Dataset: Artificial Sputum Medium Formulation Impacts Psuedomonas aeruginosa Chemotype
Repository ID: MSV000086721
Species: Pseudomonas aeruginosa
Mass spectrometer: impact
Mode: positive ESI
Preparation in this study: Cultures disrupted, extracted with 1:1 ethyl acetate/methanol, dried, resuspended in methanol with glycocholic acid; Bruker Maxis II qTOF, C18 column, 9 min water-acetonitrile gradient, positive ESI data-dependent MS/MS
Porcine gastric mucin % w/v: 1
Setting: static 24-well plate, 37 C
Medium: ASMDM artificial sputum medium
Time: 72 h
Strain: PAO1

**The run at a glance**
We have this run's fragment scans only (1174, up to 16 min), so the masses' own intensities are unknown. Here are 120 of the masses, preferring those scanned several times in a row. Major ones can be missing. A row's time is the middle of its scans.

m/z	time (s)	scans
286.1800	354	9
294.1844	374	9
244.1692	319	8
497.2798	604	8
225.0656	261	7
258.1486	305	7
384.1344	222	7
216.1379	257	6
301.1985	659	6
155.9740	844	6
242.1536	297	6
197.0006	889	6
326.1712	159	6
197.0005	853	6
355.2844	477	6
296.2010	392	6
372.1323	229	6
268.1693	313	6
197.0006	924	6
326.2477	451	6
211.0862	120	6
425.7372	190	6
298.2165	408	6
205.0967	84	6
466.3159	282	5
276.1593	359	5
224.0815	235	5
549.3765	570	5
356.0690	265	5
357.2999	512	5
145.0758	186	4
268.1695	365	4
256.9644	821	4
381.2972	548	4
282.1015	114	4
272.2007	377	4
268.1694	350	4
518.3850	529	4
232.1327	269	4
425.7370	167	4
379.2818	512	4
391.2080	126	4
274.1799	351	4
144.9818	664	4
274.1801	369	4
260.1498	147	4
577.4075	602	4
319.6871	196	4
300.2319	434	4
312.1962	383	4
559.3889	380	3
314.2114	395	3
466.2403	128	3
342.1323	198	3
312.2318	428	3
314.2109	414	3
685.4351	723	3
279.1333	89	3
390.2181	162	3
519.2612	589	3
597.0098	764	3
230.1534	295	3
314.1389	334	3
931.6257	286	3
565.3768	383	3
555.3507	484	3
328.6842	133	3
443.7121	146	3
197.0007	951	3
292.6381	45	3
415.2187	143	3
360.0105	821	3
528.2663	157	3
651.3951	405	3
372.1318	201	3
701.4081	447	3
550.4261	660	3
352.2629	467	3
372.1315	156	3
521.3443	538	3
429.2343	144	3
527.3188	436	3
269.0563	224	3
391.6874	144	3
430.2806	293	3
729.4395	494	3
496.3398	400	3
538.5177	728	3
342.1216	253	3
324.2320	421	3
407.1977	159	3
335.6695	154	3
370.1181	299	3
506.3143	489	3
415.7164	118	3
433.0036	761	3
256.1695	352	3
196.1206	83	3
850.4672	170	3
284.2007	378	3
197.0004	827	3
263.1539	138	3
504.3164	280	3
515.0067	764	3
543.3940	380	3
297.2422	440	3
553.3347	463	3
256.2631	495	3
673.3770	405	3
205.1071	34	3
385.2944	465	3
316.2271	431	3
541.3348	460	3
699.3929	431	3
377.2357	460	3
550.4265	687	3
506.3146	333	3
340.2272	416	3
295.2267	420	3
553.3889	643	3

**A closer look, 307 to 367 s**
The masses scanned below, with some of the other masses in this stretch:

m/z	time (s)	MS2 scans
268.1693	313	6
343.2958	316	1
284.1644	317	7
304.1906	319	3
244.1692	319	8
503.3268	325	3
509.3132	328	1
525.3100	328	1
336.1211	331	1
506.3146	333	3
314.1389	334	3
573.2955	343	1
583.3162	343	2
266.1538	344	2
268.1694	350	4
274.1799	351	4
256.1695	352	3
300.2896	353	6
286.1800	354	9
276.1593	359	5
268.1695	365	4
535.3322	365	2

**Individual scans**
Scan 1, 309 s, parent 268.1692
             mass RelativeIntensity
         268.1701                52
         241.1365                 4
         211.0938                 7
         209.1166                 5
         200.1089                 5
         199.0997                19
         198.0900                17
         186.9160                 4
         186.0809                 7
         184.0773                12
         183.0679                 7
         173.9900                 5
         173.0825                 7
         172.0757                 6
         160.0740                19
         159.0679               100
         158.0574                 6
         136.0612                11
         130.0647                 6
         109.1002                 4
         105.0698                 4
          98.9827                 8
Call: C18H22NO+; most likely C18H21NO as [M+H]+. No structure assigned. This scan alone may not settle the call.
Peak formulas, by exact mass: 109.1002 C8H13+; 130.0647 C9H8N+; 159.0679 C10H9NO+•; 172.0757 C11H10NO+; 198.0900 C13H12NO+; 199.0997 C13H13NO+•; 268.1701 precursor

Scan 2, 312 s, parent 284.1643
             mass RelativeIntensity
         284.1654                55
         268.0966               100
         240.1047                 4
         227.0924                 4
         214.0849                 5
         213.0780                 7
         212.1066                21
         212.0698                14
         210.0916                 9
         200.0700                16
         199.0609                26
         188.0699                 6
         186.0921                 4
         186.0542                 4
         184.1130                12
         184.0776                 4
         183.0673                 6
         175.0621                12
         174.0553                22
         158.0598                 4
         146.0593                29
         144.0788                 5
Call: Reads as metal adduct ion.

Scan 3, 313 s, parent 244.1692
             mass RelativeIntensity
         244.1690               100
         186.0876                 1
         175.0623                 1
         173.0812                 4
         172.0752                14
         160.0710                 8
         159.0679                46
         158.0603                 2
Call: C16H22NO+; most likely C16H21NO as [M+H]+. No structure assigned. This scan alone may not settle the call.
Possible structures for C16H21NO [M+H]+ (probability): HHQ, CCCCCCCc1cc(=O)c2ccccc2[nH]1 0.18; 2-(5-methylhexyl)-1H-quinolin-4-one, CC(C)CCCCc1cc(=O)c2ccccc2[nH]1 0.16; other 0.66
Peak formulas, by exact mass: 159.0679 C10H9NO+•; 172.0752 C11H10NO+; 244.1690 precursor

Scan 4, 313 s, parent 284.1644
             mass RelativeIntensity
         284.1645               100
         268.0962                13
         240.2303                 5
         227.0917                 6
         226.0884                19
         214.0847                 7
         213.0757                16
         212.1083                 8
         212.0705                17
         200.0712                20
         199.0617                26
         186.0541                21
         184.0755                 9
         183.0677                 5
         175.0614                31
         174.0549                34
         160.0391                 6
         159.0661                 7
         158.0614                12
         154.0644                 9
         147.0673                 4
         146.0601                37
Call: Reads as metal adduct ion.

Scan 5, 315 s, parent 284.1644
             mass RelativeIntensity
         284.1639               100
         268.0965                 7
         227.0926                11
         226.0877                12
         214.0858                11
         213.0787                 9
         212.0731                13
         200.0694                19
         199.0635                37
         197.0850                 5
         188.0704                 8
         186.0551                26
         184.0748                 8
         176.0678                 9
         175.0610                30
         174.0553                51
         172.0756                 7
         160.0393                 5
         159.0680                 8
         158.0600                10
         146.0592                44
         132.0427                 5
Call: Tentative composition C18H22NO2+. This scan alone may not settle the call.
Peak formulas, by exact mass: 146.0592 C9H8NO+; 158.0600 C10H8NO+; 159.0680 C10H9NO+•; 160.0393 C9H6NO2+; 172.0756 C11H10NO+; 174.0553 C10H8NO2+; 184.0748 C12H10NO+; 186.0551 C11H8NO2+; 188.0704 C11H10NO2+; 200.0694 C12H10NO2+; 213.0787 C13H11NO2+•; 214.0858 C13H12NO2+; 227.0926 C14H13NO2+•; 284.1639 precursor

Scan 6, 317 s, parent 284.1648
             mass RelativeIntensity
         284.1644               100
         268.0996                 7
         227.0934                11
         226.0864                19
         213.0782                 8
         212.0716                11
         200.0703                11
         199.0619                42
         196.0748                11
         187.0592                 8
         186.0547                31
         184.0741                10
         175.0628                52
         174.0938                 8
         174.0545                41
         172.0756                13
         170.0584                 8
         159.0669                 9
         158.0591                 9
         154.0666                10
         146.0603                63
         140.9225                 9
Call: Reads as metal adduct ion.

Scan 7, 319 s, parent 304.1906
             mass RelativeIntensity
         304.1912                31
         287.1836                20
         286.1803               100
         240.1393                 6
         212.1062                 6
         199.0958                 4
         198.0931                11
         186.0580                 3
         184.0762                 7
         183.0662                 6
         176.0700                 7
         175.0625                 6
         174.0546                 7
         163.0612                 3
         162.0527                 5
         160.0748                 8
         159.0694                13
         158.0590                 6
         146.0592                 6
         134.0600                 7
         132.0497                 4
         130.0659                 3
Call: Tentative composition C18H26NO3+. This scan alone may not settle the call.
Peak formulas, by exact mass: 134.0600 C8H8NO+; 146.0592 C9H8NO+; 158.0590 C10H8NO+; 160.0748 C10H10NO+; 174.0546 C10H8NO2+; 176.0700 C10H10NO2+; 286.1803 C18H24NO2+; 304.1912 precursor

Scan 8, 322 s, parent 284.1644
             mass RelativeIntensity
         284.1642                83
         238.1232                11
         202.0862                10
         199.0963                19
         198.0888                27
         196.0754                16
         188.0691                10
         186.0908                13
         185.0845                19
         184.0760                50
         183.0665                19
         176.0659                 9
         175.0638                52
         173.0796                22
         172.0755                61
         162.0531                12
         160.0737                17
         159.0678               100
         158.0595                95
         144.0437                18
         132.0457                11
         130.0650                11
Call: Candidate ion formulas, none certain: C18H22NO2+, score 0.86. The first would be C18H21NO2 as [M+H]+. If C18H22NO2+: fragments: 202.0862 C12H12NO2+, 196.0754 C13H10NO+, 186.0908 C12H12NO+, 184.0760 C12H10NO+, 172.0755 C11H10NO+, 158.0595 C10H8NO+, 144.0437 C9H6NO+, 130.0650 C9H8N+. Losses from the precursor: C2H6O to 238.1232.

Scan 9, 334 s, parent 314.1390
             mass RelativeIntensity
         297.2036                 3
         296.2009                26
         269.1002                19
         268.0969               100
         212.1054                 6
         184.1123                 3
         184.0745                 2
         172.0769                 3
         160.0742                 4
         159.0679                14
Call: [M+H]+ of C18H19NO4, probably Coumarin 314, CCOC(=O)c1cc2cc3c4c(c2oc1=O)CCCN4CCC3. Class: Coumarins and derivatives.
Possible structures for C18H19NO4 [M+H]+ (probability): Coumarin 314, CCOC(=O)c1cc2cc3c4c(c2oc1=O)CCCN4CCC3 0.86; other 0.14
Peak formulas, by exact mass: 159.0679 C10H9NO+•; 268.0969 C16H14NO3+

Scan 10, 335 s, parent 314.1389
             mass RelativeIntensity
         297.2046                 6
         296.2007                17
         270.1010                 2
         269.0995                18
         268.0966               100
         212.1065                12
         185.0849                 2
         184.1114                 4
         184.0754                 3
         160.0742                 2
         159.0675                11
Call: [M+H]+ of C18H19NO4, probably Coumarin 314, CCOC(=O)c1cc2cc3c4c(c2oc1=O)CCCN4CCC3. Class: Coumarins and derivatives.
Possible structures for C18H19NO4 [M+H]+ (probability): Coumarin 314, CCOC(=O)c1cc2cc3c4c(c2oc1=O)CCCN4CCC3 0.86; other 0.14
Peak formulas, by exact mass: 159.0675 C10H9NO+•; 212.1065 C14H14NO+; 268.0966 C16H14NO3+

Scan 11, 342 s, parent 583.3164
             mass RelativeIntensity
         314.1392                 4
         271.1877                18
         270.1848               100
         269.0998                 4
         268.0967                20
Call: Candidate ion formulas, none certain: C31H48N2NaO5S+, score 0.10.

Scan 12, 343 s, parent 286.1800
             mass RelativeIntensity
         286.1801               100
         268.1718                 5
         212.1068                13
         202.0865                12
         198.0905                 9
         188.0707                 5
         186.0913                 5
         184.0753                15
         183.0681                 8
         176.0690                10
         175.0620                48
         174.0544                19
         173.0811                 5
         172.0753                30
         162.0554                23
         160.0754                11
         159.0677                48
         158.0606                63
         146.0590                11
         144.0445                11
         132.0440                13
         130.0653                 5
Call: [M+H]+ of C18H23NO2; best candidate, uncertain: 1-hydroxy-2-(non-1-en-1-yl)quinolin-4-one, CCCCCCCC=Cc1cc(=O)c2ccccc2n1O. Class: Quinolines and derivatives.
Possible structures for C18H23NO2 [M+H]+ (probability): 1-hydroxy-2-(non-1-en-1-yl)quinolin-4-one, CCCCCCCC=Cc1cc(=O)c2ccccc2n1O 0.58; CCCCCC=CCc1c(C)c(O)c2ccccc2[n+]1[O-] 0.17; other 0.25
Peak formulas, by exact mass: 130.0653 C9H8N+; 132.0440 C8H6NO+; 144.0445 C9H6NO+; 146.0590 C9H8NO+; 158.0606 C10H8NO+; 159.0677 C10H9NO+•; 160.0754 C10H10NO+; 162.0554 C9H8NO2+; 172.0753 C11H10NO+; 174.0544 C10H8NO2+; 175.0620 C10H9NO2+•; 183.0681 C12H9NO+•; 184.0753 C12H10NO+; 186.0913 C12H12NO+; 188.0707 C11H10NO2+; 198.0905 C13H12NO+; 202.0865 C12H12NO2+; 212.1068 C14H14NO+; 286.1801 precursor

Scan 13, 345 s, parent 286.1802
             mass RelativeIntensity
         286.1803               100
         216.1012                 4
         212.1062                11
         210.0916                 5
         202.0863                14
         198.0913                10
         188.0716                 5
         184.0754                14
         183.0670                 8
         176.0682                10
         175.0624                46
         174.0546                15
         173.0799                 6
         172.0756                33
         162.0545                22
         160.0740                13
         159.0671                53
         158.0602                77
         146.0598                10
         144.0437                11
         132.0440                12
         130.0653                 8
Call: [M+H]+ of C18H23NO2; best candidate, uncertain: 1-hydroxy-2-(non-1-en-1-yl)quinolin-4-one, CCCCCCCC=Cc1cc(=O)c2ccccc2n1O. Class: Quinolines and derivatives.
Possible structures for C18H23NO2 [M+H]+ (probability): 1-hydroxy-2-(non-1-en-1-yl)quinolin-4-one, CCCCCCCC=Cc1cc(=O)c2ccccc2n1O 0.58; CCCCCC=CCc1c(C)c(O)c2ccccc2[n+]1[O-] 0.17; other 0.25
Peak formulas, by exact mass: 130.0653 C9H8N+; 132.0440 C8H6NO+; 144.0437 C9H6NO+; 146.0598 C9H8NO+; 158.0602 C10H8NO+; 159.0671 C10H9NO+•; 162.0545 C9H8NO2+; 172.0756 C11H10NO+; 174.0546 C10H8NO2+; 175.0624 C10H9NO2+•; 183.0670 C12H9NO+•; 184.0754 C12H10NO+; 198.0913 C13H12NO+; 202.0863 C12H12NO2+; 212.1062 C14H14NO+; 216.1012 C13H14NO2+; 286.1803 precursor

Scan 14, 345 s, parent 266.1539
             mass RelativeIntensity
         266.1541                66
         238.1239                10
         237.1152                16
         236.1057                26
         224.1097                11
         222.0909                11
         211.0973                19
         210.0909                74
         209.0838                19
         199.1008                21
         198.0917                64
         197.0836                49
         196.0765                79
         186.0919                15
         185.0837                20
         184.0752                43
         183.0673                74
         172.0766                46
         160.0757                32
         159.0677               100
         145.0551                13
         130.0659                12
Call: Losses from the precursor: C4H8 to 210.0909, C5H8 to 198.0917.

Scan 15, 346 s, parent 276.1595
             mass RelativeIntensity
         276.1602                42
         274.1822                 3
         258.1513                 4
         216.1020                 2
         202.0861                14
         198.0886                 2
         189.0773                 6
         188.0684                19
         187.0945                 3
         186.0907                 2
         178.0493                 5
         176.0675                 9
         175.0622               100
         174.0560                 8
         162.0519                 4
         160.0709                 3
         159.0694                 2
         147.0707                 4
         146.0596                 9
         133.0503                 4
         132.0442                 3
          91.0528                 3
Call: C16H22NO3+; most likely C16H21NO3 as [M+H]+. No structure assigned. This scan alone may not settle the call.
Peak formulas, by exact mass: 146.0596 C9H8NO+; 175.0622 C10H9NO2+•; 178.0493 C9H8NO3+; 202.0861 C12H12NO2+; 276.1602 precursor

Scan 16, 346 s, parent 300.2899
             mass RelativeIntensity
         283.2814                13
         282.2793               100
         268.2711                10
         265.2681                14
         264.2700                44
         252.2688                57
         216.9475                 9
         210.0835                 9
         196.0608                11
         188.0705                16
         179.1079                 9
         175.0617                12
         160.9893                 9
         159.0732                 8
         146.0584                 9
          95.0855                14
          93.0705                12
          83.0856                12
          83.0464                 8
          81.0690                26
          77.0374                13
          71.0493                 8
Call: Tentatively the lipid SPB 18:1;O2 (C18H37NO2, [M+H]+).
Peak formulas, by exact mass: 71.0493 C4H7O+; 77.0374 C6H5+; 81.0690 C6H9+; 83.0856 C6H11+; 93.0705 C7H9+; 95.0855 C7H11+; 252.2688 C17H34N+; 282.2793 C18H36NO+

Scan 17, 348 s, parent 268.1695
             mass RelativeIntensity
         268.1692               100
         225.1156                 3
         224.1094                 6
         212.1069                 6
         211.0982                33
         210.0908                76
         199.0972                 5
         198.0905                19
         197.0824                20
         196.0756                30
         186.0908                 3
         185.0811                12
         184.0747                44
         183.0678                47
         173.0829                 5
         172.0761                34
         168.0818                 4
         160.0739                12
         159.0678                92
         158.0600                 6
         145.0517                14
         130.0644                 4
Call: Candidate ion formulas, none certain: C18H22NO+, score 0.91. The first would be C18H21NO as [M+H]+. If C18H22NO+: assigned product ions: 212.1069 C14H14NO+, 210.0908 C14H12NO+, 198.0905 C13H12NO+, 196.0756 C13H10NO+, 184.0747 C12H10NO+, 172.0761 C11H10NO+, 158.0600 C10H8NO+, 130.0644 C9H8N+.

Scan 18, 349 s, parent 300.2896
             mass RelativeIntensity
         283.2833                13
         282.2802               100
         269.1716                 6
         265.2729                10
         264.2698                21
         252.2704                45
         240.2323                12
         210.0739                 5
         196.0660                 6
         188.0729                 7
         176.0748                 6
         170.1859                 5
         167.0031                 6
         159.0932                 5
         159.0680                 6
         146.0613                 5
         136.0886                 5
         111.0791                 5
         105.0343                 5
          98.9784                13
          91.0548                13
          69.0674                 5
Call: The ion is C18H38NO2+.

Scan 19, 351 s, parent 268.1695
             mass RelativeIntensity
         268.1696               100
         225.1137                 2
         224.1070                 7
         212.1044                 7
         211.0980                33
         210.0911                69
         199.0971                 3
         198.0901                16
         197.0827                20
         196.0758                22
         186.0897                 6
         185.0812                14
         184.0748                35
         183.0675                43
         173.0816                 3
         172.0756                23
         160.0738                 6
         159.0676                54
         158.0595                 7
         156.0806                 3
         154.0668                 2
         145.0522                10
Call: Candidate ion formulas, none certain: C18H22NO+, score 0.92. The first would be C18H21NO as [M+H]+. If C18H22NO+: assigned product ions: 224.1070 C15H14NO+, 210.0911 C14H12NO+, 198.0901 C13H12NO+, 196.0758 C13H10NO+, 184.0748 C12H10NO+, 172.0756 C11H10NO+, 158.0595 C10H8NO+.

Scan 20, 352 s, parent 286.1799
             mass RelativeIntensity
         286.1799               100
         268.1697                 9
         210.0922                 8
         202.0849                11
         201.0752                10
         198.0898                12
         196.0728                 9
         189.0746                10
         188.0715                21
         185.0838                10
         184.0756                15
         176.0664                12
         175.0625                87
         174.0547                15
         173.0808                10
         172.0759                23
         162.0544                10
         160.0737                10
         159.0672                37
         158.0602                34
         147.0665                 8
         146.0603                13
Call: [M+H]+ of C18H23NO2; best candidate, uncertain: 1-hydroxy-2-(non-1-en-1-yl)quinolin-4-one, CCCCCCCC=Cc1cc(=O)c2ccccc2n1O. Class: Quinolines and derivatives.
Possible structures for C18H23NO2 [M+H]+ (probability): 1-hydroxy-2-(non-1-en-1-yl)quinolin-4-one, CCCCCCCC=Cc1cc(=O)c2ccccc2n1O 0.55; CCCCCC=CCc1c(C)c(O)c2ccccc2[n+]1[O-] 0.17; other 0.28
Peak formulas, by exact mass: 146.0603 C9H8NO+; 158.0602 C10H8NO+; 159.0672 C10H9NO+•; 162.0544 C9H8NO2+; 172.0759 C11H10NO+; 174.0547 C10H8NO2+; 175.0625 C10H9NO2+•; 184.0756 C12H10NO+; 185.0838 C12H11NO+•; 202.0849 C12H12NO2+; 268.1697 C18H22NO+; 286.1799 precursor

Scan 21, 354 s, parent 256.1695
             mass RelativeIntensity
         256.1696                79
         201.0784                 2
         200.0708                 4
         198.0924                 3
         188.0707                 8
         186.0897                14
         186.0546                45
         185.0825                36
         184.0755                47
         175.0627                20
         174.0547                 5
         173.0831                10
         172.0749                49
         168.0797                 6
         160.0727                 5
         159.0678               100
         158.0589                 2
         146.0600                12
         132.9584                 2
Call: Candidate ion formulas, none certain: C17H22NO+, score 0.94. The first would be C17H21NO as [M+H]+. If C17H22NO+: assigned product ions: 184.0755 C12H10NO+, 172.0749 C11H10NO+, 168.0797 C12H10N+, 146.0600 C9H8NO+.

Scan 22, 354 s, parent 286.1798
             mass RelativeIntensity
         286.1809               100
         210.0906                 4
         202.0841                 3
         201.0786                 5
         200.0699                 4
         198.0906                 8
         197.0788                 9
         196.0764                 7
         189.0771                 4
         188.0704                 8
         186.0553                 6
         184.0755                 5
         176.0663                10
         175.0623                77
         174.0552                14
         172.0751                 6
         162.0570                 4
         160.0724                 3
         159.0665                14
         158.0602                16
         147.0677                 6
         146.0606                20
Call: [M+H]+ of C18H23NO2; best candidate, uncertain: 1-hydroxy-2-(non-1-en-1-yl)quinolin-4-one, CCCCCCCC=Cc1cc(=O)c2ccccc2n1O. Class: Quinolines and derivatives.
Possible structures for C18H23NO2 [M+H]+ (probability): 1-hydroxy-2-(non-1-en-1-yl)quinolin-4-one, CCCCCCCC=Cc1cc(=O)c2ccccc2n1O 0.60; CCCCCC=CCc1c(C)c(O)c2ccccc2[n+]1[O-] 0.13; other 0.27
Peak formulas, by exact mass: 146.0606 C9H8NO+; 158.0602 C10H8NO+; 172.0751 C11H10NO+; 174.0552 C10H8NO2+; 175.0623 C10H9NO2+•; 184.0755 C12H10NO+; 186.0553 C11H8NO2+; 188.0704 C11H10NO2+; 198.0906 C13H12NO+; 200.0699 C12H10NO2+; 286.1809 precursor

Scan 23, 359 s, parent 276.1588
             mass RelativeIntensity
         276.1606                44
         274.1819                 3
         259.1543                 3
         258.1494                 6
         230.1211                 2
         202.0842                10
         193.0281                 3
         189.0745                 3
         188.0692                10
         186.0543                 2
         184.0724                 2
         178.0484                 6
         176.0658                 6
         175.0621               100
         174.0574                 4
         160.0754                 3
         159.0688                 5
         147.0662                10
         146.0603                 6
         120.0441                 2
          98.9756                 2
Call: C16H22NO3+; most likely C16H21NO3 as [M+H]+. No structure assigned. This scan alone may not settle the call.
Possible structures for C16H21NO3 [M+H]+ (probability): 3-hydroxy-2-(7-hydroxyheptyl)-1H-quinolin-4-one, OCCCCCCCc1nc2ccccc2c(O)c1O (in silico) 0.08; CCCC(O)CCCc1nc2ccccc2c(O)c1O (in silico) 0.04; other 0.88
Peak formulas, by exact mass: 146.0603 C9H8NO+; 175.0621 C10H9NO2+•; 188.0692 C11H10NO2+; 276.1606 precursor

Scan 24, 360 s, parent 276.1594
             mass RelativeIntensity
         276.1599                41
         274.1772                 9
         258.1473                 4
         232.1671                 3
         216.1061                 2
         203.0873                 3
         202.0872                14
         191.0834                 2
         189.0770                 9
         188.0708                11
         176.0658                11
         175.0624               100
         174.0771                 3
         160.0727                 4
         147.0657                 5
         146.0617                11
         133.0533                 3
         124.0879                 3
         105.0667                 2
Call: C16H22NO3+; most likely C16H21NO3 as [M+H]+. No structure assigned. This scan alone may not settle the call.
Possible structures for C16H21NO3 [M+H]+ (probability): 3-hydroxy-2-(7-hydroxyheptyl)-1H-quinolin-4-one, OCCCCCCCc1nc2ccccc2c(O)c1O (in silico) 0.08; CCCC(O)CCCc1nc2ccccc2c(O)c1O (in silico) 0.04; other 0.88
Peak formulas, by exact mass: 175.0624 C10H9NO2+•; 188.0708 C11H10NO2+; 276.1599 precursor

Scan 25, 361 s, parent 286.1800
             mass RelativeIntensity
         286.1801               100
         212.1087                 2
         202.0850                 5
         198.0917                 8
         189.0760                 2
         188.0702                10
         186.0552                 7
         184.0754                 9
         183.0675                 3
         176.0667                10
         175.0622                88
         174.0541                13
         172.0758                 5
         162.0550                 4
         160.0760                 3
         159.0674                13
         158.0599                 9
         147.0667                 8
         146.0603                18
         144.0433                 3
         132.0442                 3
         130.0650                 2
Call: [M+H]+ of C18H23NO2; best candidate, uncertain: 1-hydroxy-2-(non-1-en-1-yl)quinolin-4-one, CCCCCCCC=Cc1cc(=O)c2ccccc2n1O. Class: Quinolines and derivatives.
Possible structures for C18H23NO2 [M+H]+ (probability): 1-hydroxy-2-(non-1-en-1-yl)quinolin-4-one, CCCCCCCC=Cc1cc(=O)c2ccccc2n1O 0.61; CCCCCC=CCc1c(C)c(O)c2ccccc2[n+]1[O-] 0.13; other 0.26
Peak formulas, by exact mass: 146.0603 C9H8NO+; 158.0599 C10H8NO+; 159.0674 C10H9NO+•; 162.0550 C9H8NO2+; 172.0758 C11H10NO+; 174.0541 C10H8NO2+; 175.0622 C10H9NO2+•; 184.0754 C12H10NO+; 186.0552 C11H8NO2+; 188.0702 C11H10NO2+; 198.0917 C13H12NO+; 202.0850 C12H12NO2+; 286.1801 precursor

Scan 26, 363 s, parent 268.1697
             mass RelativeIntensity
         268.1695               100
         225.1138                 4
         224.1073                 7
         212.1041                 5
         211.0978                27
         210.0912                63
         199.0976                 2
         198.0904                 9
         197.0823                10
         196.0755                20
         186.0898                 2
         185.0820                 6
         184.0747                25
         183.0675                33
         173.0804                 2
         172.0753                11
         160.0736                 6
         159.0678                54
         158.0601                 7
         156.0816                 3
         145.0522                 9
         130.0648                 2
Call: Candidate ion formulas, none certain: C18H22NO+, score 0.90. The first would be C18H21NO as [M+H]+. If C18H22NO+: fragments: 224.1073 C15H14NO+, 210.0912 C14H12NO+, 198.0904 C13H12NO+, 196.0755 C13H10NO+, 184.0747 C12H10NO+, 172.0753 C11H10NO+, 158.0601 C10H8NO+.

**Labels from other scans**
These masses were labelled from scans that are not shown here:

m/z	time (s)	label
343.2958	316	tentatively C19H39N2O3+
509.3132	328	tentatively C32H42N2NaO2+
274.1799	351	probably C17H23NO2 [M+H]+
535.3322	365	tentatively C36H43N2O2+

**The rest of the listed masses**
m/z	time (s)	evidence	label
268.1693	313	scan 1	probably C18H21NO [M+H]+
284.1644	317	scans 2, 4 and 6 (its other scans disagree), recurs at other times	probably a metal adduct ion (perhaps background, or a peak's tail)
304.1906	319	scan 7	tentatively C18H26NO3+
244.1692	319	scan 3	probably C16H21NO [M+H]+
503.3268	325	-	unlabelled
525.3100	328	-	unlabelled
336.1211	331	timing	probably [M+Na]+ of the molecule that gives 314.1389 (likely Coumarin 314), usually a lab contaminant
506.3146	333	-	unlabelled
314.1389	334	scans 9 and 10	likely Coumarin 314, C18H19NO4 [M+H]+, usually a lab contaminant
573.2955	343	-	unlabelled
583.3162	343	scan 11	unlabelled
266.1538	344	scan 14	unlabelled
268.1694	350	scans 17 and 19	unlabelled
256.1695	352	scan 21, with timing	probably [M+H-H2O]+ of the molecule that gives 274.1799 (C17H23NO2)
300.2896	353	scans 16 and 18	tentatively SPB 18:1;O2, C18H37NO2 [M+H]+
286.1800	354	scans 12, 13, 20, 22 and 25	tentatively 1-hydroxy-2-(non-1-en-1-yl)quinolin-4-one, C18H23NO2 [M+H]+
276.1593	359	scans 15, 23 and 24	probably C16H21NO3 [M+H]+
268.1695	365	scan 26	unlabelled

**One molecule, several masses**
- At 334 s, 2 masses probably come from one molecule, likely Coumarin 314 (C18H19NO4), usually a lab contaminant: 314.1389 [M+H]+ and 336.1211 [M+Na]+.
- At 351 s, 2 masses probably come from one molecule, C17H23NO2: 274.1799 [M+H]+ and 256.1695 [M+H-H2O]+.